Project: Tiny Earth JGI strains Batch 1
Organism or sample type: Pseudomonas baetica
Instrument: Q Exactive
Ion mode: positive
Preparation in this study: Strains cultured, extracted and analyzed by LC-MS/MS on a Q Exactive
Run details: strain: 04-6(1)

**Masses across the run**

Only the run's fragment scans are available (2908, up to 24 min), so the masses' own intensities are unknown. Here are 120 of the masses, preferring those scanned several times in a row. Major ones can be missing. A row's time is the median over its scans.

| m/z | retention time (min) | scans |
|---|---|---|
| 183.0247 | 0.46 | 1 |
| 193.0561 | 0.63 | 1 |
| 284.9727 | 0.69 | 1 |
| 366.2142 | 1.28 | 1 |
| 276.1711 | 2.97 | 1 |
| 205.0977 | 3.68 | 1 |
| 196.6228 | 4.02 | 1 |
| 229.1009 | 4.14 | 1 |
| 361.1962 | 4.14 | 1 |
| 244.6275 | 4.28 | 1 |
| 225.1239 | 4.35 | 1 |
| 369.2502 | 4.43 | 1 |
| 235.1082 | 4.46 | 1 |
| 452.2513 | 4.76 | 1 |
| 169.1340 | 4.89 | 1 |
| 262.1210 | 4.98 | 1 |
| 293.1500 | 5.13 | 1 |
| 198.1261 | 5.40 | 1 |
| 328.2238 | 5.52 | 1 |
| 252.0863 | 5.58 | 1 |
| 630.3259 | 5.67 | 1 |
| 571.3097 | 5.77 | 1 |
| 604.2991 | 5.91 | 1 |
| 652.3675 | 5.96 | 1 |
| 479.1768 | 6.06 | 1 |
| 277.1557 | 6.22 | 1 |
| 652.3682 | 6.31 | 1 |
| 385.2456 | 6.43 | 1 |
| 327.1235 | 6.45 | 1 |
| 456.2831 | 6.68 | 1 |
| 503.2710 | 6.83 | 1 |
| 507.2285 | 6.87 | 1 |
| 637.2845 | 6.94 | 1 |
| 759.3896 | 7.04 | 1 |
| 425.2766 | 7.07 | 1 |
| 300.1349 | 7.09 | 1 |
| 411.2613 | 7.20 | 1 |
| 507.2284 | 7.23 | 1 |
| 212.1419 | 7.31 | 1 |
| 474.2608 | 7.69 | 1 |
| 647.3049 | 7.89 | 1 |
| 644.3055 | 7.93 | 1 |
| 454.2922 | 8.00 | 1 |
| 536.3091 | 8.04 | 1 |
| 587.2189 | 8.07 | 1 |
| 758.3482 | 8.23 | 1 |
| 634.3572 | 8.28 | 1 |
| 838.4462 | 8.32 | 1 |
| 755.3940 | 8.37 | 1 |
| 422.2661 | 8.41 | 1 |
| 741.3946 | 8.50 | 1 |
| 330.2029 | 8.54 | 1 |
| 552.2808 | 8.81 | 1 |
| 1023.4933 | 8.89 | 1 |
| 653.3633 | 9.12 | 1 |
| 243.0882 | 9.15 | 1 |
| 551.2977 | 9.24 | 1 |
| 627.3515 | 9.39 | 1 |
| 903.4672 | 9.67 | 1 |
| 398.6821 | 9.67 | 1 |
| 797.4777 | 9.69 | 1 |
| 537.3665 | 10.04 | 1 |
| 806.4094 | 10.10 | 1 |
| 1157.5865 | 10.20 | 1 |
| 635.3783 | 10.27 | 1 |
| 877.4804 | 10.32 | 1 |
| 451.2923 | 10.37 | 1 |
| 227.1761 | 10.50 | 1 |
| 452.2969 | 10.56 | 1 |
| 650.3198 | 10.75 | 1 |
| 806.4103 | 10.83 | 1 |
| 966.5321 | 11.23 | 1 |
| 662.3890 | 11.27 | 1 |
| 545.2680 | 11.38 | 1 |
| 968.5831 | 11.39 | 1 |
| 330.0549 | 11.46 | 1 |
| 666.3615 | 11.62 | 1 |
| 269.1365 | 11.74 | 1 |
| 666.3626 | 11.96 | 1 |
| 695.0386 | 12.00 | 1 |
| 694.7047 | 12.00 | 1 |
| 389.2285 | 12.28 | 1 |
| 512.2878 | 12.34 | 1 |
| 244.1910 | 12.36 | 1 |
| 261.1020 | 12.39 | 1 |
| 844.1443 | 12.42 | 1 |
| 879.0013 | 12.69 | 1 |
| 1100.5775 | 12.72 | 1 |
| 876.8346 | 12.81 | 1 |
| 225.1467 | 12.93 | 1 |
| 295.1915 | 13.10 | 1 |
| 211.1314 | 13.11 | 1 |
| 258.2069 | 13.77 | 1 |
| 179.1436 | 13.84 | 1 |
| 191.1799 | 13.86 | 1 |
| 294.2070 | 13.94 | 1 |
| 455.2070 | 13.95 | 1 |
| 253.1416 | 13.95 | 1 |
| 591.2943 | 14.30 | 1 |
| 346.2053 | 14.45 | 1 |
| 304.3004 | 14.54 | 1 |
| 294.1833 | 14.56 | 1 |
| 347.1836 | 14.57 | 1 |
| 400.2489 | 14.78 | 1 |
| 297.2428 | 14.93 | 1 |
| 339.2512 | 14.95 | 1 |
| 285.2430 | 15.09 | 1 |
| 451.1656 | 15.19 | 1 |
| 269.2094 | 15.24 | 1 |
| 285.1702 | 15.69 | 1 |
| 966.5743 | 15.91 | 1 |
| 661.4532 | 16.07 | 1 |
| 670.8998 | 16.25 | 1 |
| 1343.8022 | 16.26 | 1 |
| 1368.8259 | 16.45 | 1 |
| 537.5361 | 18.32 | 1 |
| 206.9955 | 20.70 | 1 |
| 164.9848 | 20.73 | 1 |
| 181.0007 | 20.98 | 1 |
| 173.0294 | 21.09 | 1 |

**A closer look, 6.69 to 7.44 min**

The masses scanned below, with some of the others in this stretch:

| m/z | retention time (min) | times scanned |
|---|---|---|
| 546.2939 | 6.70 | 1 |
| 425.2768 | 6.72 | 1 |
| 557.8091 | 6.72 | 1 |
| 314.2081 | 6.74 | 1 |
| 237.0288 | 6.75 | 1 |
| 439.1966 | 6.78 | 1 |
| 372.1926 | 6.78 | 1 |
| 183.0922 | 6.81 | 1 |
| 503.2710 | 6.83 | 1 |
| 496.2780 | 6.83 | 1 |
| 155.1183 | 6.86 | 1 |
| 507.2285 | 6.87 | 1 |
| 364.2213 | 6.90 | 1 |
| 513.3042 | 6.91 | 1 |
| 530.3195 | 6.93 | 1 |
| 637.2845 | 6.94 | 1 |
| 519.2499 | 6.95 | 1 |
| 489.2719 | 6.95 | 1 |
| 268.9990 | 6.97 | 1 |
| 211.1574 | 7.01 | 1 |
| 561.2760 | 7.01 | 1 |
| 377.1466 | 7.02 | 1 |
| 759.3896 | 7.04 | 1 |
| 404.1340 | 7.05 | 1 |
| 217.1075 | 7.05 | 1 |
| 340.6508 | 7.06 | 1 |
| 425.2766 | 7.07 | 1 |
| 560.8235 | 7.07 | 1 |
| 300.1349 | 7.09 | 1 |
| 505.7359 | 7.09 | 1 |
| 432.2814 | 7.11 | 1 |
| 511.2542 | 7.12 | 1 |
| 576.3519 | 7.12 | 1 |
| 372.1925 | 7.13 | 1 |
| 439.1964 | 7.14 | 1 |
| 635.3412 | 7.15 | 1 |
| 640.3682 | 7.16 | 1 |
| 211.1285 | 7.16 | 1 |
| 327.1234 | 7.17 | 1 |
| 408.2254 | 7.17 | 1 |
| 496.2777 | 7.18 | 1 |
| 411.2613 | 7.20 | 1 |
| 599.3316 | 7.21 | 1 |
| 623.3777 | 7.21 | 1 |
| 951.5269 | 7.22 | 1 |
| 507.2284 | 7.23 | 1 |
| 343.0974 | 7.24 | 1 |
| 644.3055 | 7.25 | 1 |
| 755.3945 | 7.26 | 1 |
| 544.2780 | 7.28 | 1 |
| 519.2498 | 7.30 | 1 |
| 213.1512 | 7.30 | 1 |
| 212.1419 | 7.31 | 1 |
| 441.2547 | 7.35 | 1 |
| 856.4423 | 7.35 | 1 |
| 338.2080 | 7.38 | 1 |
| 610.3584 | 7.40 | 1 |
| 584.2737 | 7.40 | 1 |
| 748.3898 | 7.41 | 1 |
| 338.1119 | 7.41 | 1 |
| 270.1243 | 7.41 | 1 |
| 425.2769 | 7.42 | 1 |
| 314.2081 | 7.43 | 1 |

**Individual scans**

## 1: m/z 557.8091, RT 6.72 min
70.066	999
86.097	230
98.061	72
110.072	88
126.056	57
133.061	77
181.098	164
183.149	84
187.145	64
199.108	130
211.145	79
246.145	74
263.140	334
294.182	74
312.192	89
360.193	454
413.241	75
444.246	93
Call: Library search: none. Formula: undetermined. Low-mass fragments fit 126.056 C6H8NO2+, 110.072 C5H8N3+, 98.061 C5H8NO+, 86.097 C5H12N+.

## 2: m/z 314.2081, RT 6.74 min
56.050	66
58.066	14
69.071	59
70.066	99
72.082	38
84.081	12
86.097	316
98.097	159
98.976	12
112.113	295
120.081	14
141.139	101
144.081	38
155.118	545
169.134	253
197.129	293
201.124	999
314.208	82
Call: C15H28N3O4+; most likely C15H27N3O4 as [M+H]+. No structure assigned. Likely class: Carboxylic acids and derivatives.
Assigned peaks:
56.050: C3H6N+
69.071: C5H9+
70.066: C4H8N+
86.097: C5H12N+
98.097: C6H12N+
112.113: C7H14N+
141.139: C8H17N2+ (C7H11NO4 lost)
155.118: C8H15N2O+ (C7H13NO3 lost)
169.134: C9H17N2O+ (C6H11NO3 lost)
197.129: C10H17N2O2+ (C5H11NO2 lost)
201.124: C9H17N2O3+ (C6H11NO lost)
314.208: precursor

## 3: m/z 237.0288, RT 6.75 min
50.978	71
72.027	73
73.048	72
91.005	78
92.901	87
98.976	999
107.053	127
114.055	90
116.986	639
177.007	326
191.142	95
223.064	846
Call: Likely siloxane background ion.

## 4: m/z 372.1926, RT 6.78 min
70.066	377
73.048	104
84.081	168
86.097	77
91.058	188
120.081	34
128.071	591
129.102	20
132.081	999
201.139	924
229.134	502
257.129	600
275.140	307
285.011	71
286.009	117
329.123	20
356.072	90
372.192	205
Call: C20H26N3O4+; most likely C20H25N3O4 as [M+H]+. No structure assigned. Likely class: Carboxylic acids and derivatives.
Chance of each structure for C20H25N3O4 [M+H]+:
O=C(O)C1CCCN1C(=O)C(Cc1ccccc1)N1CN2CCCC2C1=O (in silico): 0.10
other: 0.90
Assigned peaks:
70.066: C4H8N+
84.081: C5H10N+
86.097: C5H12N+
128.071: C6H10NO2+
132.081: C9H10N+
201.139: C13H17N2+ (C7H9NO4 lost)
229.134: C14H17N2O+ (C6H9NO3 lost)
257.129: C15H17N2O2+ (C5H9NO2 lost)
275.140: C15H19N2O3+ (C5H7NO lost)
372.192: precursor

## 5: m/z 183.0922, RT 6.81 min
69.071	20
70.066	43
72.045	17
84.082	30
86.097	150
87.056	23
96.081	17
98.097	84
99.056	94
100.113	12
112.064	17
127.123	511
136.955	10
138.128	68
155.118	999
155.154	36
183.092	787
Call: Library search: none. Formula: undetermined.

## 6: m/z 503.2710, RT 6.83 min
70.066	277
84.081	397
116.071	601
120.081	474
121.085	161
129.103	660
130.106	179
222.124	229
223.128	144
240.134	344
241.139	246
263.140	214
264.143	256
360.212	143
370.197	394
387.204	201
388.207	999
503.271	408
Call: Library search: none. Formula: undetermined. Low-mass fragments fit 129.103 C6H13N2O+, 120.081 C8H10N+, 116.071 C5H10NO2+, 84.081 C5H10N+.

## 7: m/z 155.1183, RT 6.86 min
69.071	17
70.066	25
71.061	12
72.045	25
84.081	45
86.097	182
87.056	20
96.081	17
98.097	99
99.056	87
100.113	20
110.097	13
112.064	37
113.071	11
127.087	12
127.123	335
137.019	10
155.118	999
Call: C8H15N2O+; most likely C8H14N2O as [M+H]+. No structure assigned.
Assigned peaks:
69.071: C5H9+ (C3H6N2O lost)
70.066: C4H8N+ (C4H7NO lost)
72.045: C3H6NO+ (C5H9N lost)
84.081: C5H10N+ (C3H5NO lost)
86.097: C5H12N+ (C3H3NO lost)
87.056: C3H7N2O+ (C5H8 lost)
96.081: C6H10N+ (C2H5NO lost)
98.097: C6H12N+ (C2H3NO lost)
99.056: C4H7N2O+ (C4H8 lost)
100.113: C6H14N+ (C2HNO lost)
127.123: C7H15N2+ (CO lost)
155.118: precursor

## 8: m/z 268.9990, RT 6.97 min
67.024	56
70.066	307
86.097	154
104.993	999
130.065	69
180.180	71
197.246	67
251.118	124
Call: Probably not a sample metabolite as such: salt cluster ion, C6H9O6Na4+.

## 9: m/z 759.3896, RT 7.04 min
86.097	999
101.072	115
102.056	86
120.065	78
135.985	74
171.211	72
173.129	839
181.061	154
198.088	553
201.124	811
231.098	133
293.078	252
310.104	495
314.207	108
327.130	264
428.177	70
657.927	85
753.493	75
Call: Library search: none. Formula: undetermined. Low-mass fragments fit 173.129 C8H17N2O2+, 171.211 C12H27+, 120.065 C4H10NO3+, 102.056 C4H8NO2+, 101.072 C4H9N2O+, 86.097 C5H12N+.

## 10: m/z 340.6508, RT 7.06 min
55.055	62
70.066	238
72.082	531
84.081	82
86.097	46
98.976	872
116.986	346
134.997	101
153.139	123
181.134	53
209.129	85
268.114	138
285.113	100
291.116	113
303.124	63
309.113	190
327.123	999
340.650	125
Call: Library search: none. Formula: undetermined. Low-mass fragments fit 84.081 C5H10N+.

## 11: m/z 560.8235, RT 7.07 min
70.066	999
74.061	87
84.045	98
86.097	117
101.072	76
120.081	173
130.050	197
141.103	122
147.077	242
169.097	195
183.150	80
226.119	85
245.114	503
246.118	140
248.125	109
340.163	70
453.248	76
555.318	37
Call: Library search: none. Formula: undetermined. Low-mass fragments fit 169.097 C8H13N2O2+, 147.077 C5H11N2O3+, 141.103 C7H13N2O+, 130.050 C5H8NO3+, 120.081 C8H10N+, 101.072 C4H9N2O+, 84.045 C4H6NO+.

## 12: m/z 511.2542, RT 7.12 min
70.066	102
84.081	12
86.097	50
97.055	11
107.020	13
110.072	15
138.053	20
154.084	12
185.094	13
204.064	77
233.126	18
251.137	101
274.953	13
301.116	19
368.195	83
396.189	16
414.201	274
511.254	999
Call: C25H36N4NaO6+; most likely C25H36N4O6 as [M+Na]+. No structure assigned. Likely class: Polypeptides.
Chance of each structure for C25H36N4O6 [M+Na]+:
CC(C)CC(N)C(=O)N1CCCC1C(=O)NC(Cc1ccc(O)cc1)C(=O)N1CCCC1C(=O)O: 0.11
CCC(C)C(N)C(=O)N1CCCC1C(=O)NC(Cc1ccc(O)cc1)C(=O)N1CCCC1C(=O)O (in silico): 0.08
other: 0.81
Assigned peaks:
70.066: C4H8N+
84.081: C5H10N+
86.097: C5H12N+
110.072: C5H8N3+
138.053: C5H9NNaO2+
154.084: C6H13NNaO2+
185.094: C11H14NaO+
204.064: C9H11NNaO3+
233.126: C11H18N2NaO2+
301.116: C11H17N4O6+
368.195: C19H27N3NaO3+ (C6H9NO3 lost)
414.201: C20H29N3NaO5+ (C5H7NO lost)
511.254: precursor

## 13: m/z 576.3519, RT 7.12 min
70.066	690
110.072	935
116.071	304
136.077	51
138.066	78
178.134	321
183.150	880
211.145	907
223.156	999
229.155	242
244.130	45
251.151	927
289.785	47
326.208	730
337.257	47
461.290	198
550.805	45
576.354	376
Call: C28H46N7O6+; most likely C28H45N7O6 as [M+H]+. No structure assigned. Likely class: Polypeptides.
Assigned peaks:
70.066: C4H8N+
110.072: C5H8N3+
116.071: C5H10NO2+
136.077: C8H10NO+
138.066: C6H8N3O+
178.134: C10H16N3+
183.150: C10H19N2O+
211.145: C11H19N2O2+
223.156: C11H19N4O+
229.155: C11H21N2O3+
244.130: C10H18N3O4+
326.208: C16H28N3O4+
337.257: C13H33N6O4+
576.354: precursor

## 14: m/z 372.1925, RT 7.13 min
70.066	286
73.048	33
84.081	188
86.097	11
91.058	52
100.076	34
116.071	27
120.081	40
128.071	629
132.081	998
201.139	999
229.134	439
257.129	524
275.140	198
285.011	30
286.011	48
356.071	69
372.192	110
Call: C20H26N3O4+; most likely C20H25N3O4 as [M+H]+. No structure assigned. Likely class: Carboxylic acids and derivatives.
Chance of each structure for C20H25N3O4 [M+H]+:
O=C(O)C1CCCN1C(=O)C(Cc1ccccc1)N1CN2CCCC2C1=O (in silico): 0.10
other: 0.90
Assigned peaks:
70.066: C4H8N+
84.081: C5H10N+
120.081: C8H10N+
128.071: C6H10NO2+
132.081: C9H10N+
201.139: C13H17N2+ (C7H9NO4 lost)
229.134: C14H17N2O+ (C6H9NO3 lost)
257.129: C15H17N2O2+ (C5H9NO2 lost)
275.140: C15H19N2O3+ (C5H7NO lost)
372.192: precursor

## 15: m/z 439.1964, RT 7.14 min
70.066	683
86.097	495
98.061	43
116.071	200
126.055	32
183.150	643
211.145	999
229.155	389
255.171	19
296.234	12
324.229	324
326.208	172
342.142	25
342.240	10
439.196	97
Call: C21H28N4NaO5+; most likely C21H28N4O5 as [M+Na]+. No structure assigned. Likely class: Polypeptides. This ion alone may not settle the call.
Assigned peaks:
70.066: C4H8N+
86.097: C5H12N+
98.061: C5H8NO+
116.071: C5H10NO2+
183.150: C10H19N2O+
211.145: C11H19N2O2+
229.155: C11H21N2O3+
439.196: precursor

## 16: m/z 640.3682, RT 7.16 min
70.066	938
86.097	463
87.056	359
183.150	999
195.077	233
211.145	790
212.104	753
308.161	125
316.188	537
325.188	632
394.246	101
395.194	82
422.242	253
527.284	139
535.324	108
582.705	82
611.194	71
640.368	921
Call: C29H50N7O9+; most likely C29H49N7O9 as [M+H]+. No structure assigned. Likely class: Polypeptides.
Assigned peaks:
70.066: C4H8N+
86.097: C5H12N+
87.056: C3H7N2O+
183.150: C10H19N2O+
195.077: C9H11N2O3+
211.145: C11H19N2O2+
212.104: C9H14N3O3+
308.161: C15H22N3O4+
316.188: C14H26N3O5+
395.194: C18H27N4O6+
422.242: C20H32N5O5+
527.284: C23H39N6O8+ (C6H11NO lost)
535.324: C26H43N6O6+ (C3H7NO3 lost)
640.368: precursor

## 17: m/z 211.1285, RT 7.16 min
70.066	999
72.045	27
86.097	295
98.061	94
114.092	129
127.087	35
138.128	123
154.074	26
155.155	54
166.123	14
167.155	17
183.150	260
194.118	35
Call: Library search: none. Formula: undetermined. Low-mass fragments fit 138.128 C9H16N+, 86.097 C5H12N+.

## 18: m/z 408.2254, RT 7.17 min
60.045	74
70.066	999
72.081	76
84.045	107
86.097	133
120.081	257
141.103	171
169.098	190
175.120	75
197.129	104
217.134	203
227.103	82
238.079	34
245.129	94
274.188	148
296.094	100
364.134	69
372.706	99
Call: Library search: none. Formula: undetermined. Low-mass fragments fit 169.098 C8H13N2O2+, 141.103 C7H13N2O+, 120.081 C8H10N+, 86.097 C5H12N+, 84.045 C4H6NO+, 72.081 C4H10N+.

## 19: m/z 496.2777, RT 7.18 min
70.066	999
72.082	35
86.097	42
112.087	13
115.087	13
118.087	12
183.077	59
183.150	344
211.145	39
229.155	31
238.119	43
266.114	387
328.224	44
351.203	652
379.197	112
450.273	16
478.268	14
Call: C23H38N5O7+; most likely C23H37N5O7 as [M+H]+. No structure assigned. Likely class: Polypeptides.
Chance of each structure for C23H37N5O7 [M+H]+:
CCC(C)C(NC(=O)C1CCCN1C(=O)CNC(=O)C1CCC(=O)N1)C(=O)NC(C(=O)O)C(C)C (in silico): 0.08
CC(C)CC(NC(=O)C1CCCN1C(=O)CNC(=O)C1CCC(=O)N1)C(=O)NC(C(=O)O)C(C)C (in silico): 0.06
other: 0.86
Assigned peaks:
70.066: C4H8N+
86.097: C5H12N+
183.077: C8H11N2O3+
183.150: C10H19N2O+
238.119: C11H16N3O3+
266.114: C12H16N3O4+
328.224: C16H30N3O4+ (C7H8N2O3 lost)
351.203: C17H27N4O4+ (C6H11NO3 lost)

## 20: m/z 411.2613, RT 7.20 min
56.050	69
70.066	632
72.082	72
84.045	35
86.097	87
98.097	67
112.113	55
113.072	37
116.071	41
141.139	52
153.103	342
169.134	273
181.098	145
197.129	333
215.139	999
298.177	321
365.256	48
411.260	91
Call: C20H35N4O5+; most likely C20H34N4O5 as [M+H]+. No structure assigned. Likely class: Polypeptides.
Assigned peaks:
56.050: C3H6N+
70.066: C4H8N+
72.082: C4H10N+
86.097: C5H12N+
98.097: C6H12N+
112.113: C7H14N+
116.071: C5H10NO2+
141.139: C8H17N2+
153.103: C8H13N2O+
169.134: C9H17N2O+
181.098: C9H13N2O2+
197.129: C10H17N2O2+
215.139: C10H19N2O3+ (C10H16N2O2 lost)
298.177: C14H24N3O4+ (C6H11NO lost)
365.256: C19H33N4O3+ (CH2O2 lost)
411.260: precursor

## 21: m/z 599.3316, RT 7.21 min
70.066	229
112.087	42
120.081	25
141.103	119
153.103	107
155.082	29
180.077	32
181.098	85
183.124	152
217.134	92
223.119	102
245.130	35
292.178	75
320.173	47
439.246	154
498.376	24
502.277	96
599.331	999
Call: C29H43N8O6+; most likely C29H42N8O6 as [M+H]+. No structure assigned.
Assigned peaks:
70.066: C4H8N+
112.087: C5H10N3+
120.081: C8H10N+
141.103: C7H13N2O+
153.103: C8H13N2O+
155.082: C7H11N2O2+
180.077: C8H10N3O2+
181.098: C9H13N2O2+
183.124: C8H15N4O+
217.134: C13H17N2O+
223.119: C10H15N4O2+
245.130: C14H17N2O2+
292.178: C14H22N5O2+
320.173: C15H22N5O3+
439.246: C23H31N6O3+ (C6H12N2O3 lost)
599.331: precursor

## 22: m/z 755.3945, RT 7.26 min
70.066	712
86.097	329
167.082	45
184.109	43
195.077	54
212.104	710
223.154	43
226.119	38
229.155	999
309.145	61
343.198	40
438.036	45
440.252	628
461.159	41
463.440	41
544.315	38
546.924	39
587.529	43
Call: C33H55N8O12+; most likely C33H54N8O12 as [M+H]+. No structure assigned.
Assigned peaks:
70.066: C4H8N+
86.097: C5H12N+
167.082: C8H11N2O2+
184.109: C8H14N3O2+
195.077: C9H11N2O3+
212.104: C9H14N3O3+
223.154: C10H23O5+
229.155: C11H21N2O3+
309.145: C15H21N2O5+
440.252: C20H34N5O6+
461.159: C11H25N8O12+

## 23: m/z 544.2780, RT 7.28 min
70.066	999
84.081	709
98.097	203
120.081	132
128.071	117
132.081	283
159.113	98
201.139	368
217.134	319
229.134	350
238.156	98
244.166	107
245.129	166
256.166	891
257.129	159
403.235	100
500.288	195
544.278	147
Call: Ion formula probably C27H38N5O7+.
Assigned peaks:
70.066: C4H8N+
84.081: C5H10N+
98.097: C6H12N+
120.081: C8H10N+
128.071: C6H10NO2+
132.081: C9H10N+
159.113: C7H15N2O2+
201.139: C13H17N2+
217.134: C13H17N2O+
229.134: C14H17N2O+
238.156: C12H20N3O2+
244.166: C11H22N3O3+
245.129: C14H17N2O2+
256.166: C12H22N3O3+
257.129: C15H17N2O2+
403.235: C21H31N4O4+ (C6H7NO3 lost)
500.288: C26H38N5O5+ (CO2 lost)
544.278: precursor

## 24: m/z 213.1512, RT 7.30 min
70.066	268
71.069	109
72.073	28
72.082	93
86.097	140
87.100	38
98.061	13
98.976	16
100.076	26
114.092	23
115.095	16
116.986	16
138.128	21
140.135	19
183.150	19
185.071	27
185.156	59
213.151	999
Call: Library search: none. Formula: undetermined. Losses from the precursor: CO to 185.156.

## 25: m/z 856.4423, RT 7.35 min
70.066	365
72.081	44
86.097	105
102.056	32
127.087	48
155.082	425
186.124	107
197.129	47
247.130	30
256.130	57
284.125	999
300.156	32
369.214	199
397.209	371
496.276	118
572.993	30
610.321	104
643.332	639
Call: C37H62N9O14+; most likely C37H61N9O14 as [M+H]+. No structure assigned.
Assigned peaks:
70.066: C4H8N+
72.081: C4H10N+
86.097: C5H12N+
127.087: C6H11N2O+
155.082: C7H11N2O2+
186.124: C8H16N3O2+
197.129: C10H17N2O2+
256.130: C11H18N3O4+
284.125: C12H18N3O5+
496.276: C22H42NO11+
643.332: C28H47N6O11+

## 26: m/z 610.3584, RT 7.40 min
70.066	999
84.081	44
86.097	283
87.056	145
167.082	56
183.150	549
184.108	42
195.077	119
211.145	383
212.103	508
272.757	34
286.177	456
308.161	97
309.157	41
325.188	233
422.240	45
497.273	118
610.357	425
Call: Tentatively CCC(C)C(N)C(=O)N1CCCC1C(=O)NC(CC(N)=O)C(=O)N1CCCC1C(=O)NC(C(=O)NCC(=O)O)C(C)CC or a related isomer (C28H47N7O8, [M+H]+).
Assigned peaks:
70.066: C4H8N+
84.081: C5H10N+
86.097: C5H12N+
87.056: C3H7N2O+
167.082: C8H11N2O2+
183.150: C10H19N2O+
184.108: C8H14N3O2+
195.077: C9H11N2O3+
211.145: C11H19N2O2+
212.103: C9H14N3O3+
286.177: C13H24N3O4+
308.161: C15H22N3O4+
309.157: C14H21N4O4+
325.188: C15H25N4O4+
422.240: C20H32N5O5+ (C8H16N2O3 lost)
497.273: C22H37N6O7+ (C6H11NO lost)
610.357: precursor

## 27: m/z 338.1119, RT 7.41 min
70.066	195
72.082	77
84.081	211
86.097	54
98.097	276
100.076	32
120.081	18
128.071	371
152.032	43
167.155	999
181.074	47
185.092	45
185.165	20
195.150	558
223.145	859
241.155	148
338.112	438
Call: The ion is C16H17N3NaO4+. This ion alone may not settle the call. Some main peaks are unassigned, so the spectrum may be mixed.

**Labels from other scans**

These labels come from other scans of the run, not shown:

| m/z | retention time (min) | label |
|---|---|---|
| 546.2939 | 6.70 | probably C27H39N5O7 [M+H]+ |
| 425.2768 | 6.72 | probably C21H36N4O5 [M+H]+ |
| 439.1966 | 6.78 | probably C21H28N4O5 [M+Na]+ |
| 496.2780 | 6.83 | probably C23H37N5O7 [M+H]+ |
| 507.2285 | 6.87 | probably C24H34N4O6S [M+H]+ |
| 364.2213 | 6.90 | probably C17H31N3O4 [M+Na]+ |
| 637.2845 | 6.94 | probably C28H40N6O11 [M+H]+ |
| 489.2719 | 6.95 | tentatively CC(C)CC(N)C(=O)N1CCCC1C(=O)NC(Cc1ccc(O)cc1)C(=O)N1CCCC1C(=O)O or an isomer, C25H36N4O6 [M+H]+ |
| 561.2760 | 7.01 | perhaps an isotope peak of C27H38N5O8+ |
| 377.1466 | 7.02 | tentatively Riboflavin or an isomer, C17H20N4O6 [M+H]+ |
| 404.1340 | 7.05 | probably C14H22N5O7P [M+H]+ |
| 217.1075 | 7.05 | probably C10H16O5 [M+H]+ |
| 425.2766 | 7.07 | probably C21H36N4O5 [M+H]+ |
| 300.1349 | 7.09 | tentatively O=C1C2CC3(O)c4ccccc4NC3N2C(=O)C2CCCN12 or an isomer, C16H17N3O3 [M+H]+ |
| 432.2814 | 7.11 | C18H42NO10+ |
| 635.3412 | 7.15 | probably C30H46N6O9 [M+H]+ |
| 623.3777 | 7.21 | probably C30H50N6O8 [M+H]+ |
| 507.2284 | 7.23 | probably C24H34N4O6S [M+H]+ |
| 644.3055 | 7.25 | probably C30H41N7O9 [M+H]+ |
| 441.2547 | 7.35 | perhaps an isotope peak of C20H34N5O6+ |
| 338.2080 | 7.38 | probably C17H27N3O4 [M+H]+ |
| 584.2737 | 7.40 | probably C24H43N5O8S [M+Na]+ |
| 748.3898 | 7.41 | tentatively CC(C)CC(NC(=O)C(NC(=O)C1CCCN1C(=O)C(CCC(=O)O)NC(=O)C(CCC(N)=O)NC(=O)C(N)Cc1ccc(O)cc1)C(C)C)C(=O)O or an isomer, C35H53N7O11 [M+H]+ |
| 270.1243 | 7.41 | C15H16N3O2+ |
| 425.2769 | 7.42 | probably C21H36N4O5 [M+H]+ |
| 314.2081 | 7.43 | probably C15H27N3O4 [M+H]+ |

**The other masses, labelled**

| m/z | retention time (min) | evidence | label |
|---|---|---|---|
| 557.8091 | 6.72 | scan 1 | not assigned |
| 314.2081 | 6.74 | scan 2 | probably C15H27N3O4 [M+H]+ |
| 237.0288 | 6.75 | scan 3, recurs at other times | probably a siloxane background ion (perhaps background, or a peak's tail) |
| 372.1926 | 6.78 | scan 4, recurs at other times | probably C20H25N3O4 [M+H]+ (perhaps background, or a peak's tail) |
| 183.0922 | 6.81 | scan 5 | not assigned |
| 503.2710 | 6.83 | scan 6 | not assigned |
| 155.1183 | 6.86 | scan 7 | probably C8H14N2O [M+H]+ |
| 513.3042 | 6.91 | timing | probably [M+NH4]+ of the molecule that gives 496.2780 (C23H37N5O7) |
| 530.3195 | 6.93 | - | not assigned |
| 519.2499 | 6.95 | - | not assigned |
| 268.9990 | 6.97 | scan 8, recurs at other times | probably a salt cluster ion (perhaps background, or a peak's tail) |
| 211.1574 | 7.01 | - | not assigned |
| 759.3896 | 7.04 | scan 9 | not assigned |
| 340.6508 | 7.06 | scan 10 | not assigned |
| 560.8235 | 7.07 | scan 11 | not assigned |
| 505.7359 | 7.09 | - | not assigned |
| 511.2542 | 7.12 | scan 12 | probably C25H36N4O6 [M+Na]+ |
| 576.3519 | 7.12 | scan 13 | probably C28H45N7O6 [M+H]+ |
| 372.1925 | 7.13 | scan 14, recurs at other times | probably C20H25N3O4 [M+H]+ (perhaps background, or a peak's tail) |
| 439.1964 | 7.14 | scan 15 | probably C21H28N4O5 [M+Na]+ |
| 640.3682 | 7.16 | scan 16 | probably C29H49N7O9 [M+H]+ |
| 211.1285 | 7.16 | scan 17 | not assigned |
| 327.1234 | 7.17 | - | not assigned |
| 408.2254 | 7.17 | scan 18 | not assigned |
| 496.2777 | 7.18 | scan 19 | probably C23H37N5O7 [M+H]+ |
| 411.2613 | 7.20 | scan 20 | probably C20H34N4O5 [M+H]+ |
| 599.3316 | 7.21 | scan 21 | probably C29H42N8O6 [M+H]+ |
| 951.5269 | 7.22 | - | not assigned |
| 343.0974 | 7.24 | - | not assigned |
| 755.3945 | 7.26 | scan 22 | probably C33H54N8O12 [M+H]+ |
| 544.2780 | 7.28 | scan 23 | tentatively C27H38N5O7+ |
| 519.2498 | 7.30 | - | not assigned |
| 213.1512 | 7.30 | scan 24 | not assigned |
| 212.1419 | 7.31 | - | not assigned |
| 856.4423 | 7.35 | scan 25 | probably C37H61N9O14 [M+H]+ |
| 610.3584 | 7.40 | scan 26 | tentatively CCC(C)C(N)C(=O)N1CCCC1C(=O)NC(CC(N)=O)C(=O)N1CCCC1C(=O)NC(C(=O)NCC(=O)O)C(C)CC or an isomer, C28H47N7O8 [M+H]+ |
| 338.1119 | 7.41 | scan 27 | probably C16H17N3NaO4+ (the spectrum may be mixed) |

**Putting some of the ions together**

- At 6.83 min, 2 masses probably come from one molecule, C23H37N5O7: 496.2780 [M+H]+ and 513.3042 [M+NH4]+.